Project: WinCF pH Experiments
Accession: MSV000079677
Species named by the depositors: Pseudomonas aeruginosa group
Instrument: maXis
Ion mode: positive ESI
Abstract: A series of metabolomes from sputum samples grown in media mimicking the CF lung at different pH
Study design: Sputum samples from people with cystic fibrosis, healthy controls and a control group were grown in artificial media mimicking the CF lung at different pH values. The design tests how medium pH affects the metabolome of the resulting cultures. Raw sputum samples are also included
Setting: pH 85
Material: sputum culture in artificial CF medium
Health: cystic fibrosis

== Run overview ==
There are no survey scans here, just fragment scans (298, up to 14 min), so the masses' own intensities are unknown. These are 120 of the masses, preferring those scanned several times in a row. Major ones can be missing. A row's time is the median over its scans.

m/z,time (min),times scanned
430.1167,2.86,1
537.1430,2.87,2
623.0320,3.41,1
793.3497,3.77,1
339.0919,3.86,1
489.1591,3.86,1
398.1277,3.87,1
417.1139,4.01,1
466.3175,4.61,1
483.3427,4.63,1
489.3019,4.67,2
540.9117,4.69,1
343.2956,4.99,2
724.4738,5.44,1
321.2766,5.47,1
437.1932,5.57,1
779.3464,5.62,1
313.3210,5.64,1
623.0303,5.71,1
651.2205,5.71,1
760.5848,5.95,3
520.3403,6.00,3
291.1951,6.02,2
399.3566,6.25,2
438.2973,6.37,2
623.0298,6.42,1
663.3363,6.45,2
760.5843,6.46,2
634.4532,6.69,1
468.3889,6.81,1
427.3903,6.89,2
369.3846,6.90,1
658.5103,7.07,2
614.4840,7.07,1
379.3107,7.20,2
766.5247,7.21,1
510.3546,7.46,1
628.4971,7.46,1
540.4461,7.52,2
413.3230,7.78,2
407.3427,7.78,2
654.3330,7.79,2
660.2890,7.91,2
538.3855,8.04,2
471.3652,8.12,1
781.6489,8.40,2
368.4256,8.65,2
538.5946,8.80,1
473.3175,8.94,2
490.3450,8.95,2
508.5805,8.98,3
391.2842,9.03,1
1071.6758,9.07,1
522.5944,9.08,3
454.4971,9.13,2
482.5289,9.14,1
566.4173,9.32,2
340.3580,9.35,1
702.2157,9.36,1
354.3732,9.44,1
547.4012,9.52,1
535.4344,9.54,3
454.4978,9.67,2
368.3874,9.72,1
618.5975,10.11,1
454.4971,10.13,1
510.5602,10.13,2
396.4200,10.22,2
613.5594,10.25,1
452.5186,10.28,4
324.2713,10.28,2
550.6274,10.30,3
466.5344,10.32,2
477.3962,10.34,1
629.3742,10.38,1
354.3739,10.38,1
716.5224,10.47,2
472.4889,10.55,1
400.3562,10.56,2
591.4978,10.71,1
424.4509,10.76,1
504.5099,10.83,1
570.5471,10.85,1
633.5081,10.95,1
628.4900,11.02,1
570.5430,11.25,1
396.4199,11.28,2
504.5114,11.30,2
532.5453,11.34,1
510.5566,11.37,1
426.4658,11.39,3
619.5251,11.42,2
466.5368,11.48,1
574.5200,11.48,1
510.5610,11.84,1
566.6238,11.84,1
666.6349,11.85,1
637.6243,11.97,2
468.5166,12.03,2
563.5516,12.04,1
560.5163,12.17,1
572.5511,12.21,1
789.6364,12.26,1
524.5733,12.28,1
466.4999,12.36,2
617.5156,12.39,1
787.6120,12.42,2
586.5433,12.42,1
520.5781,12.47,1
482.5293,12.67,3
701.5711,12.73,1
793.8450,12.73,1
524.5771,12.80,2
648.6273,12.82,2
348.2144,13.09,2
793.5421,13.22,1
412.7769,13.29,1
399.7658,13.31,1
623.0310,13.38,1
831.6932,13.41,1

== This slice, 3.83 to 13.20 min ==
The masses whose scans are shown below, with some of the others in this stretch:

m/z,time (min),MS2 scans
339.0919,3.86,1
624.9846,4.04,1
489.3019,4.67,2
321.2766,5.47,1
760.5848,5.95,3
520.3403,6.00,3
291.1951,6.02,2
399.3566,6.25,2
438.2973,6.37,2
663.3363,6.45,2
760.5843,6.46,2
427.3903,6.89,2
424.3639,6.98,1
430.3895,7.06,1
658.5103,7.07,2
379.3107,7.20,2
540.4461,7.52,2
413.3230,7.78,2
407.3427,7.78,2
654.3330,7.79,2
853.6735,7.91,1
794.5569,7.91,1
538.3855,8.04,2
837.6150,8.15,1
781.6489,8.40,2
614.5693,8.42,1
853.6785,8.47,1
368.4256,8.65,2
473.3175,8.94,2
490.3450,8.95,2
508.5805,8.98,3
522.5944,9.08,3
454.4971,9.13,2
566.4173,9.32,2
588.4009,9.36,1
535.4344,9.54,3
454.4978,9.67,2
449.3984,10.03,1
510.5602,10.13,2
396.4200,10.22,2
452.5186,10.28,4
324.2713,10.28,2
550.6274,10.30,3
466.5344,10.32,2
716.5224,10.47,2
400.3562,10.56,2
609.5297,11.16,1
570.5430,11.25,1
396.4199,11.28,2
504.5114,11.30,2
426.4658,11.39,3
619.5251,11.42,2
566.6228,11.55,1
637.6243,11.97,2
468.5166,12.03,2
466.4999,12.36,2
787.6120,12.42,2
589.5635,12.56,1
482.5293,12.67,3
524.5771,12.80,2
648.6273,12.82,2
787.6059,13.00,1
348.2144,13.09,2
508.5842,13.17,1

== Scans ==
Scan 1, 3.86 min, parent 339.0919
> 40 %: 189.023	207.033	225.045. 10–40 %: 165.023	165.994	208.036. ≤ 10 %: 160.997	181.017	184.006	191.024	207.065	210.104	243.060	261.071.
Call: Likely siloxane background ion. Confidence 0.95.

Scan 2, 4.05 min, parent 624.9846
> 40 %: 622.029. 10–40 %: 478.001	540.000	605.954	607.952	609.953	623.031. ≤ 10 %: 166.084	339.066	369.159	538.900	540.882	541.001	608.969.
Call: No confident formula. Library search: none.

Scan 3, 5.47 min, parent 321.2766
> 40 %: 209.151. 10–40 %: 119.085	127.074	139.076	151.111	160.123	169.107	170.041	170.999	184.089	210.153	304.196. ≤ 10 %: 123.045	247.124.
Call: Low-mass fragments fit 119.085 C9H11+. No confident formula. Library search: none.

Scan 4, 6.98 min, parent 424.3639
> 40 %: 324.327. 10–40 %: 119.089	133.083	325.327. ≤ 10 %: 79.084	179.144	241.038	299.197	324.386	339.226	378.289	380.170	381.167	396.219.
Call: Tentative composition C22H50NO6+. A better scan would help confirm this. Confidence 0.67.
Assigned peaks:
  324.327: C21H42NO+

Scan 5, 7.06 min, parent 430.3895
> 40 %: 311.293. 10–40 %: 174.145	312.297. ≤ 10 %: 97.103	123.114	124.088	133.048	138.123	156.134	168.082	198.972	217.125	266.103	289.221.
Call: Tentative composition C25H52NO4+. Confidence 0.81.
Assigned peaks:
  133.048: C5H9O4+
  311.293: C20H39O2+

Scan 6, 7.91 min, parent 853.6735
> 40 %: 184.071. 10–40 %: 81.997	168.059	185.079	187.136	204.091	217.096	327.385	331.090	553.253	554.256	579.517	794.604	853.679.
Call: Tentative composition C49H94N2O7P+. A better scan would help confirm this.

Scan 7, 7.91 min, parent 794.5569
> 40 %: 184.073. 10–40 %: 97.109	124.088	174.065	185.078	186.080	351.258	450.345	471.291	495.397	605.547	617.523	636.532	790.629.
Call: No confident formula. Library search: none.

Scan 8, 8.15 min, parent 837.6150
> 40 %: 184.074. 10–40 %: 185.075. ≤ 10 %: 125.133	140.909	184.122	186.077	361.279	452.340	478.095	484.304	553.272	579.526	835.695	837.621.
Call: C47H86N2O8P+; most likely C47H82NO8P as [M+NH4]+. No structure assigned. Confidence 0.74.
Assigned peaks:
  125.133: C9H17+
  184.074: C5H15NO4P+
  484.304: C22H47NO8P+
  837.621: C47H86N2O8P+ (precursor)

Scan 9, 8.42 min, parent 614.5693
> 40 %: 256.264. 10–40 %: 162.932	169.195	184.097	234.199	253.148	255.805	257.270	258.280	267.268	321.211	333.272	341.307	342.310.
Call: Tentative composition C37H76NO5+.

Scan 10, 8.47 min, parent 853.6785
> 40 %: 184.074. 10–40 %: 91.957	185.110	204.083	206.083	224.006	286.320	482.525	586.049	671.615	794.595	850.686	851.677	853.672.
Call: Tentative composition C49H94N2O7P+.

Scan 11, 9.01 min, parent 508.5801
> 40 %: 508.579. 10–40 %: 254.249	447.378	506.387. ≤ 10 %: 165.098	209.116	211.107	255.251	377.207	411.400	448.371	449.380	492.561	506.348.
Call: Tentative composition C35H74N+. A better scan would help confirm this.

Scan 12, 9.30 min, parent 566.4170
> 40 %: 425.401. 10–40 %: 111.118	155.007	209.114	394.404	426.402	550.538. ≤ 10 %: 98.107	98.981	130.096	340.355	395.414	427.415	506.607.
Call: lysophosphatidylethanolamine; LPE 24:0; C29H60NO7P; [M+H]+.
Assigned peaks:
  340.355: C22H46NO+
  394.404: C26H52NO+
  425.401: C27H53O3+
  427.415: C27H55O3+

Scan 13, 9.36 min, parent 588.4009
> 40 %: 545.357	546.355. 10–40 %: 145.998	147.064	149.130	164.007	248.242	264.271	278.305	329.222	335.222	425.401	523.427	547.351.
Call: Elutes with scan 12, and the two masses fit one molecule, C29H60NO7P, as [M+H]+ there and [M+Na]+ here. A weak lead: PE O-24:0, C29H60NO7P, [M+Na]+. Confidence 0.57.
Assigned peaks:
  145.998: C2H6NNaO3P+
  147.064: C6H11O4+
  164.007: C2H8NNaO4P+
  425.401: C27H53O3+
  545.357: C27H55NaO7P+ loss of C2H5N
  546.355: C26H54NNaO7P+ loss of C3H6

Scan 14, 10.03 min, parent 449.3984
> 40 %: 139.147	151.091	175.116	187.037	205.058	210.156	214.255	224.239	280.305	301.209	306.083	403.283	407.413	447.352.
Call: Tentative composition C29H53O3+. Much of the strong signal is not assigned to this ion.

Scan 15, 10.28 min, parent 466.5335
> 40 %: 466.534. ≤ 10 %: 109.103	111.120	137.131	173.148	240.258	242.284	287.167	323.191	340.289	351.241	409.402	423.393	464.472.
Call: Tentative composition C32H68N+. A better scan would help confirm this.

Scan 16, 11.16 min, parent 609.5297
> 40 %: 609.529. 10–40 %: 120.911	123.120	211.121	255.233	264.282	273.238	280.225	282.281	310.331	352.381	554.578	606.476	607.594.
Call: Composition C38H70N2NaO2+; not identified further. This ion alone may not settle the call.

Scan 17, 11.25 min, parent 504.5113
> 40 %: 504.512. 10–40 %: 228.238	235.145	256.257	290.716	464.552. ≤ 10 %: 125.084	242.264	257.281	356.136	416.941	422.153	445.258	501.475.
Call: Composition C32H67NNaO+; not identified further. This ion alone may not settle the call.

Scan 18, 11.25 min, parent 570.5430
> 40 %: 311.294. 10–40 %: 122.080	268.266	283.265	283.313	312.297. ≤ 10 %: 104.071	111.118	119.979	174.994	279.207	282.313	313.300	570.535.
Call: Tentative composition C35H72NO4+. A better scan would help confirm this. Confidence 0.70.
Assigned peaks:
  311.294: C20H39O2+

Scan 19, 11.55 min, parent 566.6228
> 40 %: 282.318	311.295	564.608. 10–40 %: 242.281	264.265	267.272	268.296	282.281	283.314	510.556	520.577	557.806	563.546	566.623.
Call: Tentative composition C38H80NO+. A better scan would help confirm this. Much of the strong signal is not assigned to this ion.

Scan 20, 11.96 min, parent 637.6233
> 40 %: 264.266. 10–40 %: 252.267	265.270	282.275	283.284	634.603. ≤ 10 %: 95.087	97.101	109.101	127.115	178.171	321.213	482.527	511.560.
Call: Tentative composition C40H81N2O3+. A better scan would help confirm this.

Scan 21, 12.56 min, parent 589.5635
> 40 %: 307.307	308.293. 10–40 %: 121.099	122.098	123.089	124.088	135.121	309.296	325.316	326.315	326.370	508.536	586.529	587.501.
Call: Tentatively Ethylene dioleamide, CCCCCCCCC=CCCCCCCCC(=O)NCCNC(=O)CCCCCCCC=CCCCCCCCC or a related isomer (C38H72N2O2, [M+H]+). Much of the strong signal is not assigned to this ion.

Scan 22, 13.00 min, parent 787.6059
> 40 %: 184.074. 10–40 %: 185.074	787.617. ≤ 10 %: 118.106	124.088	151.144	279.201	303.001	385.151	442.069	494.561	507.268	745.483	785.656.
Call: Tentative composition C44H85NO8P+. What was isolated is the M+1 isotope of that ion. Confidence 0.68.

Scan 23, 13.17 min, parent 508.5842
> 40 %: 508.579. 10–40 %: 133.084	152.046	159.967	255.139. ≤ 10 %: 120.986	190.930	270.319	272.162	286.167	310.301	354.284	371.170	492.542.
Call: Tentative composition C35H74N+. A better scan would help confirm this.

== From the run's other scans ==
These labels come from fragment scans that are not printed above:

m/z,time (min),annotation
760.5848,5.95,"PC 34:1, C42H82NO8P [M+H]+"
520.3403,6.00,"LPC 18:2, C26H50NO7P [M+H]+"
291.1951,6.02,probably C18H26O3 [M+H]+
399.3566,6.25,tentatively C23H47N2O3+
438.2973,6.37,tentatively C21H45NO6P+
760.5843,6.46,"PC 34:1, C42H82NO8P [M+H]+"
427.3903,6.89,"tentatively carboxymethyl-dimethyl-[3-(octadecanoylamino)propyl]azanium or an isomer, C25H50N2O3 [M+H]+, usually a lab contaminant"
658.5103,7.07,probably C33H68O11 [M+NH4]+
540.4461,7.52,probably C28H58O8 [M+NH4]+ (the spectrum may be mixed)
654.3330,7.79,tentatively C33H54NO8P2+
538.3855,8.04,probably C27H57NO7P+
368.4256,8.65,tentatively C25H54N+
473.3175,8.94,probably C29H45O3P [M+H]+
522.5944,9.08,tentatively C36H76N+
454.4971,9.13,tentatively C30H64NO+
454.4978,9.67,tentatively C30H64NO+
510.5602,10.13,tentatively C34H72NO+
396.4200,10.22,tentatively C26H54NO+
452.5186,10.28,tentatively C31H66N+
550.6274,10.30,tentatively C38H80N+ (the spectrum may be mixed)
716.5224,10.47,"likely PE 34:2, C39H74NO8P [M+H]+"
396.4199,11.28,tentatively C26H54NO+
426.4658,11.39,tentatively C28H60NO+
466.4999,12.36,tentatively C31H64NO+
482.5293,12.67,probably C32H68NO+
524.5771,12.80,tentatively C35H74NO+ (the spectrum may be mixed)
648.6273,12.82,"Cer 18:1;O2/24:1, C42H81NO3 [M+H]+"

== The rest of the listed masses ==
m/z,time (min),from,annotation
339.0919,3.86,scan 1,probably a siloxane background ion
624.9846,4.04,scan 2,unlabelled
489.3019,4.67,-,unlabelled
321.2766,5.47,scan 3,unlabelled
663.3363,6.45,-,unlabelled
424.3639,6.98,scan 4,tentatively C22H50NO6+
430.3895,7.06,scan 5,tentatively C25H52NO4+
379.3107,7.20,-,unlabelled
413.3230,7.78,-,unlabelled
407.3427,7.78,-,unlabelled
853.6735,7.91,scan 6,tentatively C49H94N2O7P+
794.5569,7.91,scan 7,unlabelled
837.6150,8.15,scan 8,probably C47H82NO8P [M+NH4]+
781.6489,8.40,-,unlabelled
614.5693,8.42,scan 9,tentatively C37H76NO5+
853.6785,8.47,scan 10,tentatively C49H94N2O7P+
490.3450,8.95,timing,probably [M+NH4]+ of the molecule that gives 473.3175 (C29H45O3P)
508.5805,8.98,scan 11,tentatively C35H74N+
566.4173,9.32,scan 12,"LPE 24:0, C29H60NO7P [M+H]+"
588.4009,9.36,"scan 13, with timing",probably [M+Na]+ of the molecule that gives 566.4173 (LPE 24:0)
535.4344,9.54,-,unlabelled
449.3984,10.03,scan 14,tentatively C29H53O3+ (the spectrum may be mixed)
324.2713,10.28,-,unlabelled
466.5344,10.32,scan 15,tentatively C32H68N+
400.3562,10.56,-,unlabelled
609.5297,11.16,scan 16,probably C38H70N2NaO2+
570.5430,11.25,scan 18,tentatively C35H72NO4+
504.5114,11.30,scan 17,probably C32H67NNaO+
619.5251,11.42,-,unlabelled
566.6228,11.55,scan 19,tentatively C38H80NO+ (the spectrum may be mixed)
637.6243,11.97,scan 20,tentatively C40H81N2O3+
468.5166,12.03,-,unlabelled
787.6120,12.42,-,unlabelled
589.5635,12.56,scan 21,"tentatively Ethylene dioleamide or an isomer, C38H72N2O2 [M+H]+ (the spectrum may be mixed), usually a lab contaminant"
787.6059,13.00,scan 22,perhaps an isotope peak of C44H85NO8P+
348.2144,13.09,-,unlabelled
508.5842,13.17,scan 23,tentatively C35H74N+

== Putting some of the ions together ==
- At 8.94 min, 2 masses probably come from one molecule, C29H45O3P: 473.3175 [M+H]+ and 490.3450 [M+NH4]+.
- At 9.32 min, 2 masses probably come from one molecule, LPE 24:0 (C29H60NO7P): 566.4173 [M+H]+ and 588.4009 [M+Na]+.